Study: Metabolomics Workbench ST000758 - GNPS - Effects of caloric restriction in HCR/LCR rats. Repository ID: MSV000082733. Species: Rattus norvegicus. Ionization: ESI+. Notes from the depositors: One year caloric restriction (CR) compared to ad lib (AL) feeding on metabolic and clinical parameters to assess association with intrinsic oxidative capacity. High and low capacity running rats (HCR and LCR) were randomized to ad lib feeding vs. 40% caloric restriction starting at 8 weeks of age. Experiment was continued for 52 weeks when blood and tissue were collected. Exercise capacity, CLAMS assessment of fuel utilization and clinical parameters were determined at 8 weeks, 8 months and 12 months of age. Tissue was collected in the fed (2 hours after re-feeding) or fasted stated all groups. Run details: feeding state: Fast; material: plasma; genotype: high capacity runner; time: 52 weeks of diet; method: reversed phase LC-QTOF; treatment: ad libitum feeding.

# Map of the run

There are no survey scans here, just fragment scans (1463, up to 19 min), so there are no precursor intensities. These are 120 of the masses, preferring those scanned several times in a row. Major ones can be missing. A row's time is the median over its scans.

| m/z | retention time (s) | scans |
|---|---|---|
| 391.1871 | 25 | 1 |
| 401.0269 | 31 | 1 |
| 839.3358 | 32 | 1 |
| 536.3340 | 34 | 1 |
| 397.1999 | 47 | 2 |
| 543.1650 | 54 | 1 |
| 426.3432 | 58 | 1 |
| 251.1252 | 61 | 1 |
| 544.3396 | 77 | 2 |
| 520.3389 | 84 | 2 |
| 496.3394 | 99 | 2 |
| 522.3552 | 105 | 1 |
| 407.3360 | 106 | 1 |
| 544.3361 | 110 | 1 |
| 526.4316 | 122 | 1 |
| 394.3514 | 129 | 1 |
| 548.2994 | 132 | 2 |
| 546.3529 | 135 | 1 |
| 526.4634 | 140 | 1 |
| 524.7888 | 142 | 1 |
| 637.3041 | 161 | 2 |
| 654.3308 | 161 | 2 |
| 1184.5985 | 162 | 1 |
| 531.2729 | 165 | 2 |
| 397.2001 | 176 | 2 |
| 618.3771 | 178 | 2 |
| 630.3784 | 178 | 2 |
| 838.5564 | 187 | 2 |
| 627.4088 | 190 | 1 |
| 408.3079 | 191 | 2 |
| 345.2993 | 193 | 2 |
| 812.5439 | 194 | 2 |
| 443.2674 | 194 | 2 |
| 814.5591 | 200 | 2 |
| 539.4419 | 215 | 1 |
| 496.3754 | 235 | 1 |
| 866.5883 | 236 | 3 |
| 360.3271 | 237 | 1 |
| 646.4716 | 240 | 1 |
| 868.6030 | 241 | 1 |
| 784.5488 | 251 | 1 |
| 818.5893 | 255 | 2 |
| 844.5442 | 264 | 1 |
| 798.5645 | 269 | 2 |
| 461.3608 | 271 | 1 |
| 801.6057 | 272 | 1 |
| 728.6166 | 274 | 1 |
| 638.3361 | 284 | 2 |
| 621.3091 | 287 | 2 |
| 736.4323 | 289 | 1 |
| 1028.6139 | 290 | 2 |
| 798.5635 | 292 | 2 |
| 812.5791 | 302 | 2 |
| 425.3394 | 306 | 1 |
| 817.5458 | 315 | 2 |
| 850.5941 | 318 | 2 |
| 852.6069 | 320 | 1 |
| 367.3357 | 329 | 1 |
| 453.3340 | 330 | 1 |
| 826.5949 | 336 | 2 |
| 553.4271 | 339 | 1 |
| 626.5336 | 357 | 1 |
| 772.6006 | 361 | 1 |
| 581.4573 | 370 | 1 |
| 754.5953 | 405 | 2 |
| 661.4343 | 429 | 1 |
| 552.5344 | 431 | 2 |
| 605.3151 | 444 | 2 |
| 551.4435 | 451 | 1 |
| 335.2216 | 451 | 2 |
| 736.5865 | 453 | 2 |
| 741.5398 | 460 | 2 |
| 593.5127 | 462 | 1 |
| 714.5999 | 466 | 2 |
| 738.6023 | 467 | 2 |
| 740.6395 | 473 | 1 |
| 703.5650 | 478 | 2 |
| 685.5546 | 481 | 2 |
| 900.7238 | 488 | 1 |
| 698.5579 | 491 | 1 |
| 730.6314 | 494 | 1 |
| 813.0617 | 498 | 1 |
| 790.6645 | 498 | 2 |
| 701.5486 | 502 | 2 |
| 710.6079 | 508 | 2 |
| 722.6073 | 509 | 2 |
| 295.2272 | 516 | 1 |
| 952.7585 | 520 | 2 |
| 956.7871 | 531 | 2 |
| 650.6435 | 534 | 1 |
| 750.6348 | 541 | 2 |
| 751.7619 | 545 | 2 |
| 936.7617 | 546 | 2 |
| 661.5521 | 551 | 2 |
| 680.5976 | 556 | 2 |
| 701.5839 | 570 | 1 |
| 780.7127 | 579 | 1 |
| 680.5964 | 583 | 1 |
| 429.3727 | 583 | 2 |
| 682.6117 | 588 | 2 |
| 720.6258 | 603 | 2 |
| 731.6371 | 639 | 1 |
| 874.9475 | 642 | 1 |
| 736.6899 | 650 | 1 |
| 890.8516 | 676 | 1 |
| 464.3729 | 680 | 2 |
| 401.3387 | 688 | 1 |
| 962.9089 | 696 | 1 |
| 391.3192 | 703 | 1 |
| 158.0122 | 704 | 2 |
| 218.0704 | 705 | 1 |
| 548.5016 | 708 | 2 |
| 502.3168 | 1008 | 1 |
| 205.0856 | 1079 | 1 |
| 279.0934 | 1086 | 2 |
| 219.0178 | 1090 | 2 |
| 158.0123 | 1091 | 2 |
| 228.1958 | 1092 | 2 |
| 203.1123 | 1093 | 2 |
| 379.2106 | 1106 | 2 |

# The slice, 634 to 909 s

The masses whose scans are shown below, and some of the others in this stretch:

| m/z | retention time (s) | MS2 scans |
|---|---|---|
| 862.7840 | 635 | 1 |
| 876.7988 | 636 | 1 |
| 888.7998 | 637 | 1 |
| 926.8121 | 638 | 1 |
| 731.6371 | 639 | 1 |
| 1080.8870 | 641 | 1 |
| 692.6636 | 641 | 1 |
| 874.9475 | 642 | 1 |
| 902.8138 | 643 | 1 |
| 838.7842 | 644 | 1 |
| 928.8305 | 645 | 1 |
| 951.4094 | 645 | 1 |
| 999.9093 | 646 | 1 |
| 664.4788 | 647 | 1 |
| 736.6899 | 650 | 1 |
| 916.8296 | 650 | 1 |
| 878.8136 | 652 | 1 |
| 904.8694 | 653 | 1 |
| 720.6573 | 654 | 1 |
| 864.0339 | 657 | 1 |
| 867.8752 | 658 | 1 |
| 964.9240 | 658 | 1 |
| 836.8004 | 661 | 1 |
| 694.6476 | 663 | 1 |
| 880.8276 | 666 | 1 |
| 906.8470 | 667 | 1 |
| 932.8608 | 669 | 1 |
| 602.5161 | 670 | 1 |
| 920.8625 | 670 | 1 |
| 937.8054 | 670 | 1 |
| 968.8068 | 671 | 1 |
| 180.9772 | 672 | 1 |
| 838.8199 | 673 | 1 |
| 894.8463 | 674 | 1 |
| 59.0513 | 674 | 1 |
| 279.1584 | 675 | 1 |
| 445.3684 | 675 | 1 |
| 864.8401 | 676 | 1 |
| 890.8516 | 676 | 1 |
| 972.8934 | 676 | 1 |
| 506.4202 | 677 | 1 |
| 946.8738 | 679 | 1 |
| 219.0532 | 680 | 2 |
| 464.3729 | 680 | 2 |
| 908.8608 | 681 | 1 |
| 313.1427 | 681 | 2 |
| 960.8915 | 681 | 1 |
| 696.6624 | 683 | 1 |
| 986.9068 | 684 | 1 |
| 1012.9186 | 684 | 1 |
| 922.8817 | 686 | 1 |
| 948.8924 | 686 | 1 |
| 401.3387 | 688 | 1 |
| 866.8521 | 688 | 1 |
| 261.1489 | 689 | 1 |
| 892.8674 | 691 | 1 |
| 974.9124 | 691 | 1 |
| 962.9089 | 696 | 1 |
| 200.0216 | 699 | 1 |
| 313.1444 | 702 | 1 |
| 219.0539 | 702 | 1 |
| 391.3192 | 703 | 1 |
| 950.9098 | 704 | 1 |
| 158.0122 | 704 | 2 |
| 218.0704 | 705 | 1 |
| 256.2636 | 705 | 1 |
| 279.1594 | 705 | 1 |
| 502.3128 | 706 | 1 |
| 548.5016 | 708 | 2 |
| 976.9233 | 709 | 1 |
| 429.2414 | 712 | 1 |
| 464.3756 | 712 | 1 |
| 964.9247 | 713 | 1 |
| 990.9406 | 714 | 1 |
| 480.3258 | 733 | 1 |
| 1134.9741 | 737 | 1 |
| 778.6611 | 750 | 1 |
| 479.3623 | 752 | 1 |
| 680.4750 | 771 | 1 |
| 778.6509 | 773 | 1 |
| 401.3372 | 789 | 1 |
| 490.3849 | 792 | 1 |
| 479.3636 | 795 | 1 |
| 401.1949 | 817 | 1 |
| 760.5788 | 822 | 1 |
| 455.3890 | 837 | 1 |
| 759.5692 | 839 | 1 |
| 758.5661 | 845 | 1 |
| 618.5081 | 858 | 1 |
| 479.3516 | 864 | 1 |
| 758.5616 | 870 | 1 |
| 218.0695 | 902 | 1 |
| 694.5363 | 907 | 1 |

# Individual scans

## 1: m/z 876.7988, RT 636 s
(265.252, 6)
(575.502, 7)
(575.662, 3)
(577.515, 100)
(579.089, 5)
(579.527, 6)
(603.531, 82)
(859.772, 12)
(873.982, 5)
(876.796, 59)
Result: Level 3: TG 52:2 | C55H102O6 | [M+NH4]+. Sum composition; the individual chains are not resolved.
Fragment ions:
- 265.252 = C18H33O+
- 575.502 = C37H67O4+
- 859.772 = C55H103O6+ (NH3 lost)
- 876.796 = precursor

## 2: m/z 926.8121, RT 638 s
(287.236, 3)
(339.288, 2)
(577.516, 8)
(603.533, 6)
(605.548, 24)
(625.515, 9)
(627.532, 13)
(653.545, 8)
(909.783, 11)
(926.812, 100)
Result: The ion is C59H108NO6+.
Fragment ions:
- 287.236 = C20H31O+
- 339.288 = C21H39O3+
- 577.516 = C37H69O4+
- 603.533 = C39H71O4+
- 605.548 = C39H73O4+
- 627.532 = C41H71O4+
- 926.812 = precursor

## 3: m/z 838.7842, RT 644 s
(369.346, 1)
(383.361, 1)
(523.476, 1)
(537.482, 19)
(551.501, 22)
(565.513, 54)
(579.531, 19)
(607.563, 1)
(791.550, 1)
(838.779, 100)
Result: Level 3: TG 49:0 | C52H100O6 | [M+NH4]+.
Fragment ions:
- 551.501 = C35H67O4+
- 838.779 = precursor

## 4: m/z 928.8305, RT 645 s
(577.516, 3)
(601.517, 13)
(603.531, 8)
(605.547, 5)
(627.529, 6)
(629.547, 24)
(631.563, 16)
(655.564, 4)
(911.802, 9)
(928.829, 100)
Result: triacylglycerol; TG 56:4; C59H106O6; [M+NH4]+. Only the total of carbons and double bonds is known.
Fragment ions:
- 577.516 = C37H69O4+
- 601.517 = C39H69O4+
- 603.531 = C39H71O4+
- 605.547 = C39H73O4+
- 629.547 = C41H73O4+
- 631.563 = C41H75O4+
- 655.564 = C43H75O4+
- 911.802 = C59H107O6+ (NH3 lost)
- 928.829 = precursor

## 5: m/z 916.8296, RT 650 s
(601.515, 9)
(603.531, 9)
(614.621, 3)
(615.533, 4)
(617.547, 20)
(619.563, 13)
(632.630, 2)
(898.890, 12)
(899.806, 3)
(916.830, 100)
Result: [M+NH4]+ of TG 55:3, C58H106O6 (rule-based lipid annotation).
Fragment ions:
- 603.531 = C39H71O4+
- 614.621 = C42H80NO+
- 615.533 = C40H71O4+
- 617.547 = C40H73O4+
- 619.563 = C40H75O4+
- 632.630 = C42H82NO2+
- 899.806 = C58H107O6+ (NH3 lost)
- 916.830 = precursor

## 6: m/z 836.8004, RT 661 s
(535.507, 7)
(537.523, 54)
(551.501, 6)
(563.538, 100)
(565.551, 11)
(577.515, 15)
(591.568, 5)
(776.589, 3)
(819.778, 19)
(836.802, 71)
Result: Tentative composition C53H106NO5+.
Fragment ions:
- 535.507 = C35H67O3+
- 537.523 = C35H69O3+
- 551.501 = C35H67O4+
- 563.538 = C37H71O3+
- 591.568 = C39H75O3+
- 819.778 = C53H103O5+ (NH3 lost)
- 836.802 = precursor

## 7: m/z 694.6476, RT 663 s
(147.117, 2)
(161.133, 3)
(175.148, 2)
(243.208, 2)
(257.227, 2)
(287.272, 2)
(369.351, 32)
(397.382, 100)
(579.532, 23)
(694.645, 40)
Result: The ion is C47H84NO2+. Class: Steroids and steroid derivatives.
Fragment ions:
- 369.351 = C27H45+
- 397.382 = C29H49+
- 694.645 = precursor

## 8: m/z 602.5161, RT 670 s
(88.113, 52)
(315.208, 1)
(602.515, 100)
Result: Tentative composition C38H68NO4+. A better scan would help confirm this.

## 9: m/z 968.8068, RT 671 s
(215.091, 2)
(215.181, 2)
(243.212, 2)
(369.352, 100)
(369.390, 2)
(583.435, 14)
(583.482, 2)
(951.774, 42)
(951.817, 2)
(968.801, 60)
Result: Tentative composition C64H106NO5+.
Fragment ions:
- 369.352 = C27H45+
- 583.435 = C37H59O5+
- 968.801 = precursor

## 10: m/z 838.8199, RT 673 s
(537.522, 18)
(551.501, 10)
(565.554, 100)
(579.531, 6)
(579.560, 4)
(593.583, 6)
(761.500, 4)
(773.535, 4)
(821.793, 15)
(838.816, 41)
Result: Tentative composition C53H108NO5+.
Fragment ions:
- 537.522 = C35H69O3+
- 565.554 = C37H73O3+
- 593.583 = C39H77O3+
- 821.793 = C53H105O5+ (NH3 lost)
- 838.816 = precursor

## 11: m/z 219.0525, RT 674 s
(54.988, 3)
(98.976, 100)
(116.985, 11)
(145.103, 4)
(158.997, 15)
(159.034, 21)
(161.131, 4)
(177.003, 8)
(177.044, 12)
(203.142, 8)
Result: Likely metal adduct ion.

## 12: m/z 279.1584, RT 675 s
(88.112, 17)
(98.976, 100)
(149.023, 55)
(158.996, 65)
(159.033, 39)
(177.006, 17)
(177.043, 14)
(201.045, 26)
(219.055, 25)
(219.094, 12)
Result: Reads as calcium adduct ion (CaC10H27N2O4+).

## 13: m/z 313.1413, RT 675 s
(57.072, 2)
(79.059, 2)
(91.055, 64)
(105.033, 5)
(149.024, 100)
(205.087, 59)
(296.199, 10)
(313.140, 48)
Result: Likely Benzyl butyl phthalate, CCCCOC(=O)c1ccccc1C(=O)OCc1ccccc1 or a close isomer (C19H20O4, [M+H]+). Class: Benzene and substituted derivatives.
Ranked candidates for C19H20O4 [M+H]+:
- Benzyl butyl phthalate, CCCCOC(=O)c1ccccc1C(=O)OCc1ccccc1 (45%)
- other (55%)
Fragment ions:
- 91.055 = C7H7+
- 105.033 = C7H5O+
- 149.024 = C8H5O3+
- 205.087 = C12H13O3+
- 313.140 = precursor

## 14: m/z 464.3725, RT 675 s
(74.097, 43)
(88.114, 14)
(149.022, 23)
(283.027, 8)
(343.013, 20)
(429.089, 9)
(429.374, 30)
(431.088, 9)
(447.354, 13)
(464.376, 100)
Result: Tentative composition C28H50NO4+. A better scan would help confirm this.

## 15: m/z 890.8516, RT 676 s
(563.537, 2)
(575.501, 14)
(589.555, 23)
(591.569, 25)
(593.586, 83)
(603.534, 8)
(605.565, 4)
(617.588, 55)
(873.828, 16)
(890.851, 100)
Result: Tentative composition C57H112NO5+.
Fragment ions:
- 589.555 = C39H73O3+
- 591.569 = C39H75O3+
- 593.586 = C39H77O3+
- 617.588 = C41H77O3+
- 873.828 = C57H109O5+ (NH3 lost)
- 890.851 = precursor

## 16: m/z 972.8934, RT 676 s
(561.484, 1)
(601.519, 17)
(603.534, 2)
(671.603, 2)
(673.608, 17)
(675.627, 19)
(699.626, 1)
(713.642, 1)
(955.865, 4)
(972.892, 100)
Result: triacylglycerol; TG 59:3; C62H114O6; [M+NH4]+.
Fragment ions:
- 601.519 = C39H69O4+
- 603.534 = C39H71O4+
- 675.627 = C44H83O4+
- 699.626 = C46H83O4+
- 713.642 = C47H85O4+
- 955.865 = C62H115O6+ (NH3 lost)
- 972.892 = precursor

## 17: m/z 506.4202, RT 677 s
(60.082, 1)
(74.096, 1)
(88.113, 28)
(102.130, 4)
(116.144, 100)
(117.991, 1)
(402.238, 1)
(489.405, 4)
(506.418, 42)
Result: Ranked ion formulas (unconfirmed): C31H56NO4+, score 0.73. The first would be C31H55NO4 as [M+H]+. Assuming C31H56NO4+: assigned ions: 116.144 C7H18N+, 88.113 C5H14N+.

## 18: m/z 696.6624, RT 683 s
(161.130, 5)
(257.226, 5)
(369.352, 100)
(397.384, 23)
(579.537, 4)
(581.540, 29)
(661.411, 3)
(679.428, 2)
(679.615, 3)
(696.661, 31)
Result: CE 20:1, C47H82O2, [M+NH4]+; cholesteryl ester by its class-specific fragments. The chain is known only by its carbons and double bonds.
Fragment ions:
- 257.226 = C19H29+
- 369.352 = C27H45+
- 397.384 = C29H49+
- 696.661 = precursor

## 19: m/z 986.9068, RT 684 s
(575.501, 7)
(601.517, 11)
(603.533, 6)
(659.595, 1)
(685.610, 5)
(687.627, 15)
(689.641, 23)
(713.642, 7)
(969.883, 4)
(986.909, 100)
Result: Level 3: TG 60:3 | C63H116O6 | [M+NH4]+.
Fragment ions:
- 575.501 = C37H67O4+
- 601.517 = C39H69O4+
- 603.533 = C39H71O4+
- 659.595 = C43H79O4+
- 685.610 = C45H81O4+
- 687.627 = C45H83O4+
- 689.641 = C45H85O4+
- 713.642 = C47H85O4+
- 969.883 = C63H117O6+ (NH3 lost)
- 986.909 = precursor

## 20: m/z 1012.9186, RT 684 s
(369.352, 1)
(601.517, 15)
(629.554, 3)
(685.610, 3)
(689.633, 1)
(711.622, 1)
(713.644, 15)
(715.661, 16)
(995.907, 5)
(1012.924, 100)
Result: Level 3: TG 62:4 | C65H118O6 | [M+NH4]+.
Fragment ions:
- 369.352 = C27H45+
- 601.517 = C39H69O4+
- 629.554 = C41H73O4+
- 685.610 = C45H81O4+
- 713.644 = C47H85O4+
- 715.661 = C47H87O4+
- 995.907 = C65H119O6+ (NH3 lost)
- 1012.924 = precursor

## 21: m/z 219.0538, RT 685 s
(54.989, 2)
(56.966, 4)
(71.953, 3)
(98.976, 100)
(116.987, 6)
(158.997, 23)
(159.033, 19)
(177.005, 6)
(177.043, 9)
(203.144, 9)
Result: Likely metal adduct ion.

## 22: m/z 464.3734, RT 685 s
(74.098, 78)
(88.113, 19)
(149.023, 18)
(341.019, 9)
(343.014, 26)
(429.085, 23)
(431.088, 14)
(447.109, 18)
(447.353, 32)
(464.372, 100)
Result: Tentative composition C28H50NO4+. A better scan would help confirm this.

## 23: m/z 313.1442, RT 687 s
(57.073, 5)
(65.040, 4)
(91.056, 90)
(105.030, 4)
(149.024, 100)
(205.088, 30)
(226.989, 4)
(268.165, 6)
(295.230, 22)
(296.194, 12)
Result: The ion is C19H21O4+. A better scan would help confirm this.

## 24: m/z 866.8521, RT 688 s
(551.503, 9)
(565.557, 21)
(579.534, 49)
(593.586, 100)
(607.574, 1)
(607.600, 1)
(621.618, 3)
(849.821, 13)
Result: Tentative composition C55H112NO5+.
Fragment ions:
- 565.557 = C37H73O3+
- 593.586 = C39H77O3+

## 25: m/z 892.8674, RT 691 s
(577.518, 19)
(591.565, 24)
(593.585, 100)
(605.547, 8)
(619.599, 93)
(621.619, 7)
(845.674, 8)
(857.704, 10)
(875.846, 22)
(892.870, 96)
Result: Tentative composition C57H114NO5+.
Fragment ions:
- 593.585 = C39H77O3+
- 619.599 = C41H79O3+
- 621.619 = C41H81O3+
- 875.846 = C57H111O5+ (NH3 lost)
- 892.870 = precursor

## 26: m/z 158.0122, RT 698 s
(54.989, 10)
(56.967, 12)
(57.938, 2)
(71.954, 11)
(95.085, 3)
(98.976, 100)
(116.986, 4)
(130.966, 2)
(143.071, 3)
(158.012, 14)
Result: Likely inorganic or metal-containing ion.

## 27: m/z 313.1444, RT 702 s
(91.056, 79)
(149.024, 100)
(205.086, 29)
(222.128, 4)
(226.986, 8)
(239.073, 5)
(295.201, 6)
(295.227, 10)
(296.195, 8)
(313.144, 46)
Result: Likely Benzyl butyl phthalate, CCCCOC(=O)c1ccccc1C(=O)OCc1ccccc1 or a close isomer (C19H20O4, [M+H]+). A better scan would help confirm this.
Fragment ions:
- 149.024 = C8H5O3+
- 205.086 = C12H13O3+
- 313.144 = precursor

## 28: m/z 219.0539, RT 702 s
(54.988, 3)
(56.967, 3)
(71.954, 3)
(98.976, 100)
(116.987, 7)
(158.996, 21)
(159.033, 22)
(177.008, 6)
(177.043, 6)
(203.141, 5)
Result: Likely metal adduct ion.

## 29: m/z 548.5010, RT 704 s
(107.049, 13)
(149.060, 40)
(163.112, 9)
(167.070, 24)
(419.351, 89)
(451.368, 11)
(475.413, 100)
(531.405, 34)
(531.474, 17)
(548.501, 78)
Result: Likely Irganox 1076, CCCCCCCCCCCCCCCCCCOC(=O)CCc1cc(C(C)(C)C)c(O)c(C(C)(C)C)c1 or a close isomer (C35H62O3, [M+NH4]+). Class: Fatty Acyls.
Ranked candidates for C35H62O3 [M+NH4]+:
- Irganox 1076, CCCCCCCCCCCCCCCCCCOC(=O)CCc1cc(C(C)(C)C)c(O)c(C(C)(C)C)c1 (37%)
- octadecyl 3-(2,3-ditert-butyl-4-hydroxyphenyl)propanoate, CCCCCCCCCCCCCCCCCCOC(=O)CCc1ccc(O)c(C(C)(C)C)c1C(C)(C)C (3%)
- other (60%)
Fragment ions:
- 107.049 = C7H7O+
- 149.060 = C9H9O2+
- 163.112 = C11H15O+
- 167.070 = C9H11O3+
- 419.351 = C27H47O3+
- 475.413 = C31H55O3+ (C4H11N lost)
- 548.501 = precursor

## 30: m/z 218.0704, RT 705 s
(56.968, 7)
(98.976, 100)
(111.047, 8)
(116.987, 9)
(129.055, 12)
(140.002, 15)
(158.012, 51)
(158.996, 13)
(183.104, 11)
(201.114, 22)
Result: Reads as calcium adduct ion (CaC7H16NO4+).

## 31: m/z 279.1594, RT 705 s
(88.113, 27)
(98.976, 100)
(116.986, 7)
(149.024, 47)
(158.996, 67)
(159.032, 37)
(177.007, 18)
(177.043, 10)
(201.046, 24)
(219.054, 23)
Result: Reads as calcium adduct ion (CaC10H27N2O4+).

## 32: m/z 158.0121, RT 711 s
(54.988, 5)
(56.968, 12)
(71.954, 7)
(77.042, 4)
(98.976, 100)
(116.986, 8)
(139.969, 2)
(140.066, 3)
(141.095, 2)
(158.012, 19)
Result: Likely inorganic or metal-containing ion.

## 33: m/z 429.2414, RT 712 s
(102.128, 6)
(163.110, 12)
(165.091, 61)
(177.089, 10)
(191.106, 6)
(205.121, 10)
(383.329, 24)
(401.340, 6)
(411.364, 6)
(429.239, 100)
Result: Low-mass fragments fit 102.128 C6H16N+.

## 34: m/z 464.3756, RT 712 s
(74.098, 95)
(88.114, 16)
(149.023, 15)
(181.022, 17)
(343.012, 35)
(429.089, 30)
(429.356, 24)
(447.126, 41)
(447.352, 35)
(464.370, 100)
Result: Precursor loses NH3 to 447.352.

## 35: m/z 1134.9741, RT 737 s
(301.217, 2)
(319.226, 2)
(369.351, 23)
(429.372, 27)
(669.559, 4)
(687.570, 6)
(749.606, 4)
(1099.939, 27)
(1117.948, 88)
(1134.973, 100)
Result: Tentative composition C71H133KNO6+. This ion alone may not settle the call.
Fragment ions:
- 369.351 = C27H45+
- 429.372 = C29H49O2+
- 669.559 = C42H78KO3+
- 687.570 = C42H80KO4+
- 749.606 = C44H86KO6+
- 1099.939 = C71H128KO5+ (H2O + NH3 lost)
- 1117.948 = C71H130KO6+ (NH3 lost)
- 1134.973 = precursor

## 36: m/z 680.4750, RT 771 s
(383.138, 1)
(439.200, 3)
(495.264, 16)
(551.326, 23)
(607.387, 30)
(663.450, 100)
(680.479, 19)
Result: Likely Tris(2,4-di-tert-butylphenyl)phosphate, CC(C)(C)c1ccc(OP(=O)(Oc2ccc(C(C)(C)C)cc2C(C)(C)C)Oc2ccc(C(C)(C)C)cc2C(C)(C)C)c(C(C)(C)C)c1 or a close isomer (C42H63O4P, [M+NH4]+). Class: Organic phosphoric acids and derivatives.
Ranked candidates for C42H63O4P [M+NH4]+:
- Tris(2,4-di-tert-butylphenyl)phosphate, CC(C)(C)c1ccc(OP(=O)(Oc2ccc(C(C)(C)C)cc2C(C)(C)C)Oc2ccc(C(C)(C)C)cc2C(C)(C)C)c(C(C)(C)C)c1 (36%)
- tris(3,5-ditert-butylphenyl) phosphate, CC(C)(C)c1cc(OP(=O)(Oc2cc(C(C)(C)C)cc(C(C)(C)C)c2)Oc2cc(C(C)(C)C)cc(C(C)(C)C)c2)cc(C(C)(C)C)c1 (4%)
- other (60%)
Fragment ions:
- 495.264 = C30H40O4P+
- 551.326 = C34H48O4P+
- 663.450 = C42H64O4P+ (NH3 lost)
- 680.479 = precursor

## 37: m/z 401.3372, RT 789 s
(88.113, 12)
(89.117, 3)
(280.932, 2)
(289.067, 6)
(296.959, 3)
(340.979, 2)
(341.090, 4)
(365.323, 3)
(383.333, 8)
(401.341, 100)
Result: Low-mass fragments fit 88.113 C5H14N+.

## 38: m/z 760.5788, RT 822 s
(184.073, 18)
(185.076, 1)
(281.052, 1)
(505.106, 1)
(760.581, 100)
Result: C42H83NO8P+; most likely C42H83NO8P as [M]+. No structure assigned.
Fragment ions:
- 184.073 = C5H15NO4P+
- 760.581 = precursor

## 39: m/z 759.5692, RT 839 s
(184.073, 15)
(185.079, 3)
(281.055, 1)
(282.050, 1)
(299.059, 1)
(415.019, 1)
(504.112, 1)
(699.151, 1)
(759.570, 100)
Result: Likely the lipid PC 34:2 (C42H80NO8P, [M+H]+). The selected precursor is its M+1 isotope peak.

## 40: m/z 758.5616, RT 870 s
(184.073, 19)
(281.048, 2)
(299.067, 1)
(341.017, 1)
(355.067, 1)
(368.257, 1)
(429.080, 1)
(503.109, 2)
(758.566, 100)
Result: Lipid PC 34:2 (C42H80NO8P, [M+H]+); chains and positions are not fixed.
Fragment ions:
- 184.073 = C5H15NO4P+
- 758.566 = precursor

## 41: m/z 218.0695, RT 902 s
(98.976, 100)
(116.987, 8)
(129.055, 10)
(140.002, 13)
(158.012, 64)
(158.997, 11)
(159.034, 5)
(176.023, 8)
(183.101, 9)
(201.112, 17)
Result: Reads as calcium adduct ion (CaC7H16NO4+).

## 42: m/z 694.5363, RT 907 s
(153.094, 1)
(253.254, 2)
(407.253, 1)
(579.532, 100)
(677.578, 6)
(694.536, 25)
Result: Tentative composition C37H77NO8P+. This ion alone may not settle the call.

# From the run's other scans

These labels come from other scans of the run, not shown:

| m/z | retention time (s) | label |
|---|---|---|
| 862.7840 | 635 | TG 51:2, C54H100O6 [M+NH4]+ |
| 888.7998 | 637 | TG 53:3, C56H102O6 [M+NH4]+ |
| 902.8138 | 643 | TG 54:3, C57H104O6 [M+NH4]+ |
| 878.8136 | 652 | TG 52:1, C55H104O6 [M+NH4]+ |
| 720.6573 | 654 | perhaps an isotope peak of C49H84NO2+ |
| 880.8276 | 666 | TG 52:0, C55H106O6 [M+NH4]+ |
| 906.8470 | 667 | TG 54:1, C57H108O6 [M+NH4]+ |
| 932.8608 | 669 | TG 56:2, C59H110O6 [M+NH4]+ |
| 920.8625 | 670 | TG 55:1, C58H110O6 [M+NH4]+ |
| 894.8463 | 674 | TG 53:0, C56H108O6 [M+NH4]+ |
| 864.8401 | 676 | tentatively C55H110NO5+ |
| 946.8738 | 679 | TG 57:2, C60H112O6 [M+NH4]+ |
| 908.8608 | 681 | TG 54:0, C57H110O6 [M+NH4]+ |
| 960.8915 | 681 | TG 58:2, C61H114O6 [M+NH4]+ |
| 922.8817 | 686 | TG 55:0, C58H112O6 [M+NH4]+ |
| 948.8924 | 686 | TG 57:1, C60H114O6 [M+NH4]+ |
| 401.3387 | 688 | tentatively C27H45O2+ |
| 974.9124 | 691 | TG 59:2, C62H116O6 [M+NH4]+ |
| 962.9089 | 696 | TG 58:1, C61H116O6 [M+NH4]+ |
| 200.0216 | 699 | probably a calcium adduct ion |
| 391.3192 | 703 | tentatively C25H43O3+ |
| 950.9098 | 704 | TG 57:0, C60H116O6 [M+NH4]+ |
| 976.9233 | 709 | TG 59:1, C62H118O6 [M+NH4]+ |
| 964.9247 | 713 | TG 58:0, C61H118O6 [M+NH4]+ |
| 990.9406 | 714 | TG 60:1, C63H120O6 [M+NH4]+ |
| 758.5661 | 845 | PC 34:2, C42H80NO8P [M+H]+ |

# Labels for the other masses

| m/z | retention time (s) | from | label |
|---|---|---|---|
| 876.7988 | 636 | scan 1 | TG 52:2, C55H102O6 [M+NH4]+ |
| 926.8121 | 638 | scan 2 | C59H108NO6+ |
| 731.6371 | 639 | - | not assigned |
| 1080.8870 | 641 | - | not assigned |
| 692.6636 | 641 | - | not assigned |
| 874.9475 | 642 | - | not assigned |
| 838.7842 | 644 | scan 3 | TG 49:0, C52H100O6 [M+NH4]+ |
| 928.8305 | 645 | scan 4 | TG 56:4, C59H106O6 [M+NH4]+ |
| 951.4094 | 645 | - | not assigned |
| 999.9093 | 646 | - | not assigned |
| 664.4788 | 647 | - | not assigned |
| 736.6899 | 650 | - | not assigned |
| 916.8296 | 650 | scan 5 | TG 55:3, C58H106O6 [M+NH4]+ |
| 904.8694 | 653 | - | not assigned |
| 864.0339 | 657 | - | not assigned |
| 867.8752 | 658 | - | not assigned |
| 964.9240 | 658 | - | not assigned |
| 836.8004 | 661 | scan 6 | tentatively C53H106NO5+ |
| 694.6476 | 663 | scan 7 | C47H84NO2+ |
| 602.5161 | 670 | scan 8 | tentatively C38H68NO4+ |
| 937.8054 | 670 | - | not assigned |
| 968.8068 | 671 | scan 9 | tentatively C64H106NO5+ |
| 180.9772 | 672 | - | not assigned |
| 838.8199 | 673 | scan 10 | tentatively C53H108NO5+ |
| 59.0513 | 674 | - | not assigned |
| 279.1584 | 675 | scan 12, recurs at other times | probably a calcium adduct ion (perhaps background, or a peak's tail) |
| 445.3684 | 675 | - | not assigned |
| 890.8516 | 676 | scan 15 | tentatively C57H112NO5+ |
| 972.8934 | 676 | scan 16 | TG 59:3, C62H114O6 [M+NH4]+ |
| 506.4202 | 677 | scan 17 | not assigned |
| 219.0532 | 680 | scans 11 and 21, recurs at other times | probably a metal adduct ion (perhaps background, or a peak's tail) |
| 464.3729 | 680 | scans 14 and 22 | tentatively C28H50NO4+ |
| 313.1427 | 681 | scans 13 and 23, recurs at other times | likely Benzyl butyl phthalate or an isomer, C19H20O4 [M+H]+, usually a lab contaminant (perhaps background, or a peak's tail) |
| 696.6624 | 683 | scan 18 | CE 20:1, C47H82O2 [M+NH4]+ |
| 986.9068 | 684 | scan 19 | TG 60:3, C63H116O6 [M+NH4]+ |
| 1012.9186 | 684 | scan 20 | TG 62:4, C65H118O6 [M+NH4]+ |
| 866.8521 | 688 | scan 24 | tentatively C55H112NO5+ |
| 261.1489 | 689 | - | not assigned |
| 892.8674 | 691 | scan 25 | tentatively C57H114NO5+ |
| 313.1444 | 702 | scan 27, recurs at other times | likely Benzyl butyl phthalate or an isomer, C19H20O4 [M+H]+, usually a lab contaminant (perhaps background, or a peak's tail) |
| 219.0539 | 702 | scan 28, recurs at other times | probably a metal adduct ion (perhaps background, or a peak's tail) |
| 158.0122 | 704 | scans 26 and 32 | probably an inorganic or metal-containing ion |
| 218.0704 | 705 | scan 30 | probably a calcium adduct ion |
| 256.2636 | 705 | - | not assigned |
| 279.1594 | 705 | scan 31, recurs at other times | probably a calcium adduct ion (perhaps background, or a peak's tail) |
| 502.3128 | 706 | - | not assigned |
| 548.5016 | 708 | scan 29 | likely Irganox 1076 or an isomer, C35H62O3 [M+NH4]+, usually a lab contaminant |
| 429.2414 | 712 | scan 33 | not assigned |
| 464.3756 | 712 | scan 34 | not assigned |
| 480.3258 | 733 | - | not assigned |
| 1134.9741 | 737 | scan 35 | tentatively C71H133KNO6+ |
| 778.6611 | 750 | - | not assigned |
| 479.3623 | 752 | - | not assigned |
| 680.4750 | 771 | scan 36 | likely Tris(2,4-di-tert-butylphenyl)phosphate or an isomer, C42H63O4P [M+NH4]+, usually a lab contaminant |
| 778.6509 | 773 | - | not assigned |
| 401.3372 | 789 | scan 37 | not assigned |
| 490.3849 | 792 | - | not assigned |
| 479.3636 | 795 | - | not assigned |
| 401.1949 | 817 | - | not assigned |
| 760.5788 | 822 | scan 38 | probably C42H83NO8P [M]+ |
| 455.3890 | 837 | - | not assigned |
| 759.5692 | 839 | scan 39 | perhaps an isotope peak of C42H81NO8P+ |
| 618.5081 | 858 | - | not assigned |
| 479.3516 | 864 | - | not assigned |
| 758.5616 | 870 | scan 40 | PC 34:2, C42H80NO8P [M+H]+ |
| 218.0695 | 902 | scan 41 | probably a calcium adduct ion |
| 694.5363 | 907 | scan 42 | tentatively C37H77NO8P+ |